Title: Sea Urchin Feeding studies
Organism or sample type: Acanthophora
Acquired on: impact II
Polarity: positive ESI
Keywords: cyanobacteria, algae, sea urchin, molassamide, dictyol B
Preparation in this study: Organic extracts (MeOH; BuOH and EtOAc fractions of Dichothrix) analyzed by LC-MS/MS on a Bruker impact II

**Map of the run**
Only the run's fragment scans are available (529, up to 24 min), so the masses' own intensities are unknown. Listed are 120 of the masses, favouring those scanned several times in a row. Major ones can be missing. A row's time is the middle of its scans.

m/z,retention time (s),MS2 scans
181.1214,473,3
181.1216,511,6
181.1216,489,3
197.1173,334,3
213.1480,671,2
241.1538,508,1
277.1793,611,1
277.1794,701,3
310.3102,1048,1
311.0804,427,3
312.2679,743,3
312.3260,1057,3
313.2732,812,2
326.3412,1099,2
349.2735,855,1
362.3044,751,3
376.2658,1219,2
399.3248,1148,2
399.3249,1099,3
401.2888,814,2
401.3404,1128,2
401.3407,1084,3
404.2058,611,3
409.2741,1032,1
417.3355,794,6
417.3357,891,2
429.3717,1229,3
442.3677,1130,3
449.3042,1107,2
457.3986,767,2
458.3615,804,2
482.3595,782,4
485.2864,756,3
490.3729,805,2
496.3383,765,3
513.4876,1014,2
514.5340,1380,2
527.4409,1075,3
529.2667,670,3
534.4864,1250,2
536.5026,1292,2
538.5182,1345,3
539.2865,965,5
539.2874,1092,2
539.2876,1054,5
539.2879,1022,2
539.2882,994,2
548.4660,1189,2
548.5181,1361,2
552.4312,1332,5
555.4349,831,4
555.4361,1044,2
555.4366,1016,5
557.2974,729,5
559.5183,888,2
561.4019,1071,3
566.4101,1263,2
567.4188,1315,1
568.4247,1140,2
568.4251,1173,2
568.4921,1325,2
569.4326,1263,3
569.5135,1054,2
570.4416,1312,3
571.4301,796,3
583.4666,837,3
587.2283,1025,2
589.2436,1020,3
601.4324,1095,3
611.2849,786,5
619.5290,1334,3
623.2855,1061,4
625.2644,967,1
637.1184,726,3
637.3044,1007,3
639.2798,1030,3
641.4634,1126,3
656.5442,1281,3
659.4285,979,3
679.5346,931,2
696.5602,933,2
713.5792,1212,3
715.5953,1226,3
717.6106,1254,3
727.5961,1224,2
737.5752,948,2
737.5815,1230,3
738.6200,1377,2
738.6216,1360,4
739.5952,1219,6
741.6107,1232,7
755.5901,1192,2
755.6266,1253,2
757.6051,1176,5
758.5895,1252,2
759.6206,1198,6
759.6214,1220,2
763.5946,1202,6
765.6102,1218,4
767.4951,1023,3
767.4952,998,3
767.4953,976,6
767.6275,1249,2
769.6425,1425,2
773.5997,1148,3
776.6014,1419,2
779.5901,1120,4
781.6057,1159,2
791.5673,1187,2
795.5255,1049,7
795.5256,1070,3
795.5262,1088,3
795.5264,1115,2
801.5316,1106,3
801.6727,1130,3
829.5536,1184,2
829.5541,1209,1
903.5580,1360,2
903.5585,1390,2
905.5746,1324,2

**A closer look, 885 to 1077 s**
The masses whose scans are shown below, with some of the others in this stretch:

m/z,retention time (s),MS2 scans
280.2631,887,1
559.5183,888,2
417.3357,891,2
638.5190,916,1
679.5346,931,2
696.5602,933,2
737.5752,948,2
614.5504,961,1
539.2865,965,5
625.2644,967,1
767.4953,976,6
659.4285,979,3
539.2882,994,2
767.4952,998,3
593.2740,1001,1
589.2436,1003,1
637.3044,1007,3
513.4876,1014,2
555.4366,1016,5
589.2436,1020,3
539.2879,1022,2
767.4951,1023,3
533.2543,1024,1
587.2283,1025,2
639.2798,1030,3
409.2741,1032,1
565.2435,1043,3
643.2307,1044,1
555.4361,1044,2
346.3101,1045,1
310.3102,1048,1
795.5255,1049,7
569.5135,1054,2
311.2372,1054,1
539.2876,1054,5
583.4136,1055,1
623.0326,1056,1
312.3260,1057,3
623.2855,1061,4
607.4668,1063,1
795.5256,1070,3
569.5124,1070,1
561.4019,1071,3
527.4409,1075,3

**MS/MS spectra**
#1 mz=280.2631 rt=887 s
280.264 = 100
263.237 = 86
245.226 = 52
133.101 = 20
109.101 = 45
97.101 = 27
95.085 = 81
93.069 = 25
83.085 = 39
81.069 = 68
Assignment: Composition C18H34NO+; not identified further. Confidence 1.00. Class: Fatty Acyls.
Fragment ions: m/z 280.264 C18H34NO+ (precursor); m/z 263.237 C18H31O+ (loss of NH3); m/z 245.226 C18H29+ (loss of H2O + NH3); m/z 133.101 C10H13+; m/z 109.101 C8H13+ (loss of C10H21NO); m/z 97.101 C7H13+ (loss of C11H21NO); m/z 95.085 C7H11+ (loss of C11H23NO); m/z 93.069 C7H9+ (loss of C11H25NO); m/z 83.085 C6H11+ (loss of C12H23NO); m/z 81.069 C6H9+ (loss of C12H25NO)

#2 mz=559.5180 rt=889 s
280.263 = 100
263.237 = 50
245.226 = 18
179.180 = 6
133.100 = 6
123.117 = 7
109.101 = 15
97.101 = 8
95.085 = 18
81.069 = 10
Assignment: Composition C36H67N2O2+; not identified further. Confidence 0.97.
Fragment ions: m/z 280.263 C18H34NO+; m/z 263.237 C18H31O+; m/z 245.226 C18H29+; m/z 133.100 C10H13+; m/z 123.117 C9H15+; m/z 109.101 C8H13+; m/z 97.101 C7H13+; m/z 95.085 C7H11+; m/z 81.069 C6H9+

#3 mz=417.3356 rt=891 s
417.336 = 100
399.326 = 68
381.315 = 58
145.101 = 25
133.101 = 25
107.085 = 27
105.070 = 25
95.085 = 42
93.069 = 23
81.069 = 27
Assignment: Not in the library, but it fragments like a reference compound (CC(C)CCCC(C)C1CCC2C3CC4OC45CC(O)CCC5(C)C3CCC12C) offset by +13.9793 = +O -H2. Ion C27H45O3+, neutral C27H44O3. Reads as CH2 oxidized to a carbonyl. The formula is firmer than the structure.
Fragment ions: m/z 417.336 C27H45O3+ (precursor); m/z 399.326 C27H43O2+ (loss of H2O); m/z 381.315 C27H41O+ (loss of 2 H2O); m/z 145.101 C11H13+; m/z 133.101 C10H13+; m/z 107.085 C8H11+; m/z 105.070 C8H9+; m/z 95.085 C7H11+; m/z 93.069 C7H9+; m/z 81.069 C6H9+

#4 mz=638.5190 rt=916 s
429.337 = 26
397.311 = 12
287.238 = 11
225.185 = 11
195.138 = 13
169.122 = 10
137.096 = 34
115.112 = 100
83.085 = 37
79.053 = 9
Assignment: Low-mass fragments fit 169.122 C10H17O2+, 137.096 C9H13O+, 115.112 C7H15O+, 83.085 C6H11+, 79.053 C6H7+. No confident formula. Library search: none.

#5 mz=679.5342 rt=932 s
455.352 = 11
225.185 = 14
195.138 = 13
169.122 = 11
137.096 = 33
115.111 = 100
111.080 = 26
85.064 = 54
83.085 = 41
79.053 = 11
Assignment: Likely formula C37H74O10 ([M+H]+, ion C37H75O10+). Confidence 0.78.
Fragment ions: m/z 225.185 C14H25O2+; m/z 195.138 C12H19O2+; m/z 169.122 C10H17O2+; m/z 137.096 C9H13O+; m/z 115.111 C7H15O+; m/z 111.080 C7H11O+; m/z 85.064 C5H9O+; m/z 83.085 C6H11+; m/z 79.053 C6H7+
Chance of each structure for C37H74O10 [M+H]+: 44% 4,6,8,10,12,14,16,18,20,22-decamethoxyheptacos-1-ene, C=CCC(CC(CC(CC(CC(CC(CC(CC(CC(CC(CCCCC)OC)OC)OC)OC)OC)OC)OC)OC)OC)OC; 56% none of these

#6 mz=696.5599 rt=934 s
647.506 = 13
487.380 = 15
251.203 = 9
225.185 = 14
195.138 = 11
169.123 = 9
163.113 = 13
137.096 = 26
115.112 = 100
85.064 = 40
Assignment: Comes out with scan 5, and together they fit one molecule, C37H74O10, as [M+H]+ there and [M+NH4]+ here. Tentatively 4,6,8,10,12,14,16,18,20,22-decamethoxyheptacos-1-ene, C=CCC(CC(CC(CC(CC(CC(CC(CC(CC(CC(CCCCC)OC)OC)OC)OC)OC)OC)OC)OC)OC)OC or a related isomer (C37H74O10, [M+NH4]+). Confidence 0.65.
Fragment ions: m/z 647.506 C36H71O9+; m/z 225.185 C14H25O2+; m/z 195.138 C12H19O2+; m/z 169.123 C10H17O2+; m/z 137.096 C9H13O+; m/z 115.112 C7H15O+; m/z 85.064 C5H9O+

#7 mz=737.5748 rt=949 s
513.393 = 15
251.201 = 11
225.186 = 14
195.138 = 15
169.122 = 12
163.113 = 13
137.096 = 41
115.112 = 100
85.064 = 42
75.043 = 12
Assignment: Low-mass fragments fit 169.122 C10H17O2+, 137.096 C9H13O+, 115.112 C7H15O+, 75.043 C3H7O2+. No confident formula. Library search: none.

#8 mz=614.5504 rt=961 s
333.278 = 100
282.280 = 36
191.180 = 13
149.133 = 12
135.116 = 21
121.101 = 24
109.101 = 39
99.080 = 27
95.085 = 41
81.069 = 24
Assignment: Formula only (level 4): ion C40H72NO3+; adduct uncertain.
Fragment ions: m/z 333.278 C22H37O2+; m/z 282.280 C18H36NO+; m/z 149.133 C11H17+; m/z 135.116 C10H15+; m/z 121.101 C9H13+; m/z 109.101 C8H13+; m/z 99.080 C6H11O+; m/z 95.085 C7H11+; m/z 81.069 C6H9+

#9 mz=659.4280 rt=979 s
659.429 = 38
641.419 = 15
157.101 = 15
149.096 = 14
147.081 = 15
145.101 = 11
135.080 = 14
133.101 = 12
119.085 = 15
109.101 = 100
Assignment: Neutral formula C42H58O6 ([M+H]+); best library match Fucoxanthin, SMILES C1(O)CC(C)(C)C2(CC(=O)C(C)=CC=CC(C)=CC=CC=C(C)C=CC=C(C)C=C=C3C(C)(C)CC(OC(C)=O)CC3(C)O)OC2(C)C1.
Fragment ions: m/z 659.429 C42H59O6+ (precursor); m/z 157.101 C12H13+; m/z 149.096 C10H13O+; m/z 147.081 C10H11O+; m/z 145.101 C11H13+; m/z 135.080 C9H11O+; m/z 133.101 C10H13+; m/z 119.085 C9H11+; m/z 109.101 C8H13+

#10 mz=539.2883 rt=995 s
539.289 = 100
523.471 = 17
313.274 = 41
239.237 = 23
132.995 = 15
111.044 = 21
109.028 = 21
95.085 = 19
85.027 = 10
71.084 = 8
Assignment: Low-mass fragments fit 109.028 C6H5O2+, 95.085 C7H11+, 85.027 C4H5O2+. Formula candidates: C25H49O8P2+ 0.20. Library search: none.

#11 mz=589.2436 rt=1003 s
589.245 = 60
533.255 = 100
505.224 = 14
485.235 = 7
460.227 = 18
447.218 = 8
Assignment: Formula candidates: C22H41N2O16+ 0.28. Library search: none.

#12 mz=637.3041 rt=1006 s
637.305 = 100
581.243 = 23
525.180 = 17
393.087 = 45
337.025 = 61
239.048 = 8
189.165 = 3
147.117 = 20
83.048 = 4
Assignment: [M+H]+ of C33H50O8P2; best candidate, uncertain: CC(C)(C)c1ccc(OP2(=O)OCC3(CO2)COP(=O)(Oc2ccc(C(C)(C)C)cc2C(C)(C)C)OC3)c(C(C)(C)C)c1. Confidence 0.63.
Fragment ions: m/z 637.305 C33H51O8P2+ (precursor); m/z 581.243 C29H43O8P2+ (loss of C4H8); m/z 525.180 C25H35O8P2+ (loss of C8H16); m/z 393.087 C15H23O8P2+; m/z 337.025 C18H10O5P+; m/z 147.117 C11H15+; m/z 83.048 C5H7O+
Chance of each structure for C33H50O8P2 [M+H]+: 63% CC(C)(C)c1ccc(OP2(=O)OCC3(CO2)COP(=O)(Oc2ccc(C(C)(C)C)cc2C(C)(C)C)OC3)c(C(C)(C)C)c1; 37% none of these

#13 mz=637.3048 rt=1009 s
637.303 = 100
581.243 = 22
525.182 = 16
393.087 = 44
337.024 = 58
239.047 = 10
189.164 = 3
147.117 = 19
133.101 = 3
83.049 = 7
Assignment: [M+H]+ of C33H50O8P2; best candidate, uncertain: CC(C)(C)c1ccc(OP2(=O)OCC3(CO2)COP(=O)(Oc2ccc(C(C)(C)C)cc2C(C)(C)C)OC3)c(C(C)(C)C)c1. Confidence 0.63.
Fragment ions: m/z 637.303 C33H51O8P2+ (precursor); m/z 581.243 C29H43O8P2+ (loss of C4H8); m/z 525.182 C25H35O8P2+ (loss of C8H16); m/z 393.087 C15H23O8P2+; m/z 239.047 C11H12O4P+; m/z 189.164 C14H21+; m/z 147.117 C11H15+; m/z 133.101 C10H13+; m/z 83.049 C5H7O+
Chance of each structure for C33H50O8P2 [M+H]+: 63% CC(C)(C)c1ccc(OP2(=O)OCC3(CO2)COP(=O)(Oc2ccc(C(C)(C)C)cc2C(C)(C)C)OC3)c(C(C)(C)C)c1; 37% none of these

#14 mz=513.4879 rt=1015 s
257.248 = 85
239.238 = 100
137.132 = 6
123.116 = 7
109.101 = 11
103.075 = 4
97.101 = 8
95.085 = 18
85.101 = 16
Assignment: Composition C32H65O4+; not identified further. Confidence 1.00.
Fragment ions: m/z 257.248 C16H33O2+; m/z 137.132 C10H17+; m/z 123.116 C9H15+; m/z 109.101 C8H13+; m/z 103.075 C5H11O2+; m/z 97.101 C7H13+; m/z 95.085 C7H11+; m/z 85.101 C6H13+

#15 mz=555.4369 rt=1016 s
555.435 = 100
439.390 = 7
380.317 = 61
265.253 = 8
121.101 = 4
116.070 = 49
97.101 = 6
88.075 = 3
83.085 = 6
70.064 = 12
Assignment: Composition C31H59N2O6+; not identified further. Confidence 0.93. Class: Carboxylic acids and derivatives.
Fragment ions: m/z 555.435 C31H59N2O6+ (precursor); m/z 439.390 C26H51N2O3+ (loss of C5H8O3); m/z 380.317 C23H42NO3+ (loss of C8H17NO3); m/z 265.253 C18H33O+; m/z 121.101 C9H13+; m/z 116.070 C5H10NO2+; m/z 97.101 C7H13+; m/z 88.075 C4H10NO+; m/z 83.085 C6H11+; m/z 70.064 C4H8N+

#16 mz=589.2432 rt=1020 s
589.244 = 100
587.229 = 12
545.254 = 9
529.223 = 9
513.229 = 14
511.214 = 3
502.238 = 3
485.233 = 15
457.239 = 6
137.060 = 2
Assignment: Losses from the precursor: CO2 to 545.254, C2H4O2 to 529.223. No confident formula. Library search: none.

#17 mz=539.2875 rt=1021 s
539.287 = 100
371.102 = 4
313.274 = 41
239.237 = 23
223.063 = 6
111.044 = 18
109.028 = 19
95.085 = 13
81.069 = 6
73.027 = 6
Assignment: Low-mass fragments fit 111.044 C6H7O2+, 95.085 C7H11+, 81.069 C6H9+. No confident formula. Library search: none.

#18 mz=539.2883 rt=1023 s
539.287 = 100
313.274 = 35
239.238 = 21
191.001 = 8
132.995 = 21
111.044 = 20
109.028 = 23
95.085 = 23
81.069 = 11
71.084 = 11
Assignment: Low-mass fragments fit 109.028 C6H5O2+, 95.085 C7H11+, 81.069 C6H9+. No confident formula. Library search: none.

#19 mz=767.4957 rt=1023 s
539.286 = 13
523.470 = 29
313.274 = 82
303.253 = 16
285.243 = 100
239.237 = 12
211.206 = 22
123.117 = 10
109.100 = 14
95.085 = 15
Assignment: Likely formula C39H74O12S ([M+H]+, ion C39H75O12S+). Confidence 0.98. Class: Glycerolipids.
Fragment ions: m/z 539.286 C25H47O10S+; m/z 523.470 C33H63O4+; m/z 313.274 C19H37O3+; m/z 303.253 C17H35O4+; m/z 285.243 C17H33O3+; m/z 239.237 C16H31O+; m/z 123.117 C9H15+; m/z 109.100 C8H13+; m/z 95.085 C7H11+

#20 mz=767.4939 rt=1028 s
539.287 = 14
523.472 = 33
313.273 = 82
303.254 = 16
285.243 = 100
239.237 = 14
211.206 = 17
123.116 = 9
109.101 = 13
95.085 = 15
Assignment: Composition C39H75O12S+; not identified further. Confidence 0.98.
Fragment ions: m/z 539.287 C25H47O10S+; m/z 523.472 C33H63O4+; m/z 313.273 C19H37O3+; m/z 303.254 C17H35O4+; m/z 239.237 C16H31O+; m/z 211.206 C14H27O+; m/z 123.116 C9H15+; m/z 109.101 C8H13+; m/z 95.085 C7H11+

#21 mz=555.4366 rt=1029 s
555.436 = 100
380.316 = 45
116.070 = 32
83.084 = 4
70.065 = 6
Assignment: Composition C31H59N2O6+; not identified further. A better scan would help confirm this. Confidence 0.91.
Fragment ions: m/z 555.436 C31H59N2O6+ (precursor); m/z 380.316 C23H42NO3+ (loss of C8H17NO3); m/z 116.070 C5H10NO2+; m/z 70.065 C4H8N+

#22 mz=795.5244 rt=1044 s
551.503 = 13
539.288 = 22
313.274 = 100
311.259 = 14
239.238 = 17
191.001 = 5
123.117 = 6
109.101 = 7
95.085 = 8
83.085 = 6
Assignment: Likely the lipid SQDG 32:0 (C41H78O12S, [M+H]+). Confidence 0.71.
Fragment ions: m/z 551.503 C35H67O4+; m/z 539.288 C25H47O10S+; m/z 313.274 C19H37O3+; m/z 191.001 C6H7O5S+; m/z 123.117 C9H15+; m/z 109.101 C8H13+; m/z 95.085 C7H11+; m/z 83.085 C6H11+

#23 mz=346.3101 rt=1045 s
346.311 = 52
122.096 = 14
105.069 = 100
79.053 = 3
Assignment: Likely formula C23H39NO ([M+H]+, ion C23H40NO+). Confidence 1.00. Class: Fatty Acyls.
Fragment ions: m/z 346.311 C23H40NO+ (precursor); m/z 122.096 C8H12N+; m/z 105.069 C8H9+

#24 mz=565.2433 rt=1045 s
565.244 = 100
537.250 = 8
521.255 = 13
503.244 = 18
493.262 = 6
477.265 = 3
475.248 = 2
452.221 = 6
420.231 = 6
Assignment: Losses from the precursor: CO to 537.250. Formula candidates: C29H41O9S+ 0.08. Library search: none.

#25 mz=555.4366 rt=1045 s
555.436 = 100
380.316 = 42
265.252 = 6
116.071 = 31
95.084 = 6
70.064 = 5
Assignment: Composition C31H59N2O6+; not identified further. A better scan would help confirm this. Confidence 0.91.
Fragment ions: m/z 555.436 C31H59N2O6+ (precursor); m/z 380.316 C23H42NO3+ (loss of C8H17NO3); m/z 265.252 C18H33O+; m/z 116.071 C5H10NO2+; m/z 95.084 C7H11+

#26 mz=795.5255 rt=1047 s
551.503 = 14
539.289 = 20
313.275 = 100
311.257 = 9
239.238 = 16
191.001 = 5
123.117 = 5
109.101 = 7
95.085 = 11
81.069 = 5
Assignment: Tentative composition C41H79O12S+.

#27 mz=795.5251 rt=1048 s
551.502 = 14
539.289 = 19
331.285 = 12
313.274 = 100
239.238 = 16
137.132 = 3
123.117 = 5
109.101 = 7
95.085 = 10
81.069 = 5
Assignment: Likely the lipid SQDG 32:0 (C41H78O12S, [M+H]+). Confidence 0.71.
Fragment ions: m/z 551.502 C35H67O4+; m/z 539.289 C25H47O10S+; m/z 331.285 C19H39O4+; m/z 313.274 C19H37O3+; m/z 123.117 C9H15+; m/z 109.101 C8H13+; m/z 95.085 C7H11+; m/z 81.069 C6H9+

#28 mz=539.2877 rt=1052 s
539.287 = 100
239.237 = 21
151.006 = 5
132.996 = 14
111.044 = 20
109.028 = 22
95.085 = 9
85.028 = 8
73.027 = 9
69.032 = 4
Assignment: Low-mass fragments fit 111.044 C6H7O2+, 109.028 C6H5O2+, 95.085 C7H11+, 85.028 C4H5O2+. No confident formula. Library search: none.

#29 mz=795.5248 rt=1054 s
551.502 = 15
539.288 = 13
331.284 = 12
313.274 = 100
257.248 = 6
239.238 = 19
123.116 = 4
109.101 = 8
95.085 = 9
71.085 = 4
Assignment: Likely the lipid SQDG 32:0 (C41H78O12S, [M+H]+). Confidence 0.71.
Fragment ions: m/z 551.502 C35H67O4+; m/z 539.288 C25H47O10S+; m/z 331.284 C19H39O4+; m/z 313.274 C19H37O3+; m/z 257.248 C16H33O2+; m/z 239.238 C16H31O+; m/z 109.101 C8H13+; m/z 95.085 C7H11+

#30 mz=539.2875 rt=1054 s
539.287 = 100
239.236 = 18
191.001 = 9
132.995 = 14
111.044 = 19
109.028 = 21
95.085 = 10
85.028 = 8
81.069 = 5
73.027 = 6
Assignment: Low-mass fragments fit 95.085 C7H11+, 85.028 C4H5O2+, 81.069 C6H9+. No confident formula. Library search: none.

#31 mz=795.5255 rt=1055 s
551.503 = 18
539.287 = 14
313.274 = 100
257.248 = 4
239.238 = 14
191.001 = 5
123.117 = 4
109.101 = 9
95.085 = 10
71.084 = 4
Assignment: Likely the lipid SQDG 32:0 (C41H78O12S, [M+H]+). Confidence 0.71.
Fragment ions: m/z 551.503 C35H67O4+; m/z 539.287 C25H47O10S+; m/z 313.274 C19H37O3+; m/z 257.248 C16H33O2+; m/z 109.101 C8H13+; m/z 95.085 C7H11+

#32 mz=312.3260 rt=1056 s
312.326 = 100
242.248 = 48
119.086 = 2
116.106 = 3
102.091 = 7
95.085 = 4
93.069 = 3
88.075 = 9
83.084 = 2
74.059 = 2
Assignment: Composition C20H42NO+; not identified further. Confidence 1.00.
Fragment ions: m/z 312.326 C20H42NO+ (precursor); m/z 242.248 C15H32NO+ (loss of C5H10); m/z 116.106 C6H14NO+ (loss of C14H28); m/z 102.091 C5H12NO+; m/z 95.085 C7H11+; m/z 93.069 C7H9+; m/z 88.075 C4H10NO+; m/z 83.084 C6H11+; m/z 74.059 C3H8NO+

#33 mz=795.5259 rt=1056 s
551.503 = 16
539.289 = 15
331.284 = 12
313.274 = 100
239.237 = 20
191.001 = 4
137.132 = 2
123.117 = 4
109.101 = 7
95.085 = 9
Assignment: Likely the lipid SQDG 32:0 (C41H78O12S, [M+H]+). Confidence 0.71.
Fragment ions: m/z 551.503 C35H67O4+; m/z 539.289 C25H47O10S+; m/z 331.284 C19H39O4+; m/z 313.274 C19H37O3+; m/z 239.237 C16H31O+; m/z 191.001 C6H7O5S+; m/z 109.101 C8H13+; m/z 95.085 C7H11+

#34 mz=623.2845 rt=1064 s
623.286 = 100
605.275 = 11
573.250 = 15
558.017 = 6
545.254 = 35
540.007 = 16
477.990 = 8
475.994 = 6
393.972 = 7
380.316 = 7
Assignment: Losses from the precursor: H2O to 605.275. No confident formula. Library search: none.

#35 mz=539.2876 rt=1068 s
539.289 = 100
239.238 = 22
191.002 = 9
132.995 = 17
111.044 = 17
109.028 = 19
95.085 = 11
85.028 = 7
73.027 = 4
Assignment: Low-mass fragments fit 109.028 C6H5O2+, 95.085 C7H11+, 85.028 C4H5O2+, 73.027 C3H5O2+. No confident formula. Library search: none.

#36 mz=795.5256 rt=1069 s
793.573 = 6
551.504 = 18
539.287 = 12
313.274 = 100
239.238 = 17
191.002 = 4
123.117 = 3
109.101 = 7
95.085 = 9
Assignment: Likely the lipid SQDG 32:0 (C41H78O12S, [M+H]+). Confidence 0.71.
Fragment ions: m/z 551.504 C35H67O4+; m/z 539.287 C25H47O10S+; m/z 313.274 C19H37O3+; m/z 109.101 C8H13+; m/z 95.085 C7H11+

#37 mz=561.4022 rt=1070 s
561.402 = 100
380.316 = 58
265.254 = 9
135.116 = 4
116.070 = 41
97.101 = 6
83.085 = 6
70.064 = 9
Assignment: Low-mass fragments fit 135.116 C10H15+, 116.070 C5H10NO2+, 97.101 C7H13+, 83.085 C6H11+. Formula candidates: C29H58N2O6P+ 0.09. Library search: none.

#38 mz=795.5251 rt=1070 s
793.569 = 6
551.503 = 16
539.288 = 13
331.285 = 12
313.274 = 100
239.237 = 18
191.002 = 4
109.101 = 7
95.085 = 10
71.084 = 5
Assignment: Likely the lipid SQDG 32:0 (C41H78O12S, [M+H]+). Confidence 0.71.
Fragment ions: m/z 551.503 C35H67O4+; m/z 539.288 C25H47O10S+; m/z 331.285 C19H39O4+; m/z 313.274 C19H37O3+; m/z 239.237 C16H31O+; m/z 109.101 C8H13+; m/z 95.085 C7H11+

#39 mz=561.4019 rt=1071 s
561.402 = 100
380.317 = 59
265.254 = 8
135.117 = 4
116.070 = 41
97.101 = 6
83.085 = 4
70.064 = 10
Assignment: Low-mass fragments fit 135.117 C10H15+, 116.070 C5H10NO2+, 97.101 C7H13+, 83.085 C6H11+. No confident formula. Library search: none.

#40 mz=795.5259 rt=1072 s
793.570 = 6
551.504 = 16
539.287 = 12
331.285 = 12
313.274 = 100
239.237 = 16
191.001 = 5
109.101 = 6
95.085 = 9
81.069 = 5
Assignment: Likely the lipid SQDG 32:0 (C41H78O12S, [M+H]+). Confidence 0.71.
Fragment ions: m/z 551.504 C35H67O4+; m/z 539.287 C25H47O10S+; m/z 331.285 C19H39O4+; m/z 313.274 C19H37O3+; m/z 239.237 C16H31O+; m/z 191.001 C6H7O5S+; m/z 109.101 C8H13+; m/z 95.085 C7H11+; m/z 81.069 C6H9+

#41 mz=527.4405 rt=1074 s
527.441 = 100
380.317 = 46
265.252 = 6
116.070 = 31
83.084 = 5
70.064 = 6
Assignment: Tentative composition C30H59N2O5+. Confidence 0.51.
Fragment ions: m/z 527.441 C30H59N2O5+ (precursor); m/z 265.252 C18H33O+; m/z 116.070 C5H10NO2+; m/z 83.084 C6H11+; m/z 70.064 C4H8N+

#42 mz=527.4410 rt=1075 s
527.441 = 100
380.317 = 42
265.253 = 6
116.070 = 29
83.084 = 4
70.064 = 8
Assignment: Tentative composition C30H59N2O5+. Confidence 0.51.
Fragment ions: m/z 527.441 C30H59N2O5+ (precursor); m/z 380.317 C23H42NO3+ (loss of C7H17NO2); m/z 116.070 C5H10NO2+; m/z 83.084 C6H11+

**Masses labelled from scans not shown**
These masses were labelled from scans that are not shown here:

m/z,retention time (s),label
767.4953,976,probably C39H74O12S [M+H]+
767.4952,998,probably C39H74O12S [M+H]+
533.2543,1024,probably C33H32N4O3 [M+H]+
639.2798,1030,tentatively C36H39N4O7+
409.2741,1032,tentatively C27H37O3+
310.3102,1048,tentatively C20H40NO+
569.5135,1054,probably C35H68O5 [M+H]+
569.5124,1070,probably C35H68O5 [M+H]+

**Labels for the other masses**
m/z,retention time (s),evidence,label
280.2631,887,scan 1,C18H34NO+
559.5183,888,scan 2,C36H67N2O2+
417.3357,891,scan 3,C27H45O3+
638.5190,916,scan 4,unassigned
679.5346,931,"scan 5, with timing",probably [M+H]+ of the molecule that gives 696.5602 (C37H74O10)
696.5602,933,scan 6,"tentatively 4,6,8,10,12,14,16,18,20,22-decamethoxyheptacos-1-ene or an isomer, C37H74O10 [M+NH4]+"
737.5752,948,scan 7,unassigned
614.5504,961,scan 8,C40H72NO3+
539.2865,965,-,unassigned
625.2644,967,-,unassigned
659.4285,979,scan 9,"putatively Fucoxanthin, C42H58O6 [M+H]+"
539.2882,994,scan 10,unassigned
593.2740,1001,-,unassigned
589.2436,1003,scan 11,unassigned
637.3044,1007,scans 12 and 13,"tentatively CC(C)(C)c1ccc(OP2(=O)OCC3(CO2)COP(=O)(Oc2ccc(C(C)(C)C)cc2C(C)(C)C)OC3)c(C(C)(C)C)c1, C33H50O8P2 [M+H]+, usually a lab contaminant"
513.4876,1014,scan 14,C32H65O4+
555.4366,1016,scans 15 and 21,C31H59N2O6+
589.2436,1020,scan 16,unassigned
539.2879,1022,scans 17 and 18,unassigned
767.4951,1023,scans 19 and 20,probably C39H74O12S [M+H]+
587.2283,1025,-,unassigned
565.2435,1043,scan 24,unassigned
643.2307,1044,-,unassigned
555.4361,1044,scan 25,probably C31H59N2O6+
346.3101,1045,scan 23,probably C23H39NO [M+H]+
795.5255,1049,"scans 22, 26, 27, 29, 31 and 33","likely SQDG 32:0, C41H78O12S [M+H]+"
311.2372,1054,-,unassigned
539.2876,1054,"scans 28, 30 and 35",unassigned
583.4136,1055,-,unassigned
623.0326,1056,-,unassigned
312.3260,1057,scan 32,C20H42NO+
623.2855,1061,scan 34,unassigned
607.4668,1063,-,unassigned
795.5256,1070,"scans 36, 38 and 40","likely SQDG 32:0, C41H78O12S [M+H]+"
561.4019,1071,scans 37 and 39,unassigned
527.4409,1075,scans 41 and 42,tentatively C30H59N2O5+

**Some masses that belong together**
- At 933 s, 2 masses probably come from one molecule, tentatively 4,6,8,10,12,14,16,18,20,22-decamethoxyheptacos-1-ene or an isomer (C37H74O10): 696.5602 [M+NH4]+ and 679.5346 [M+H]+.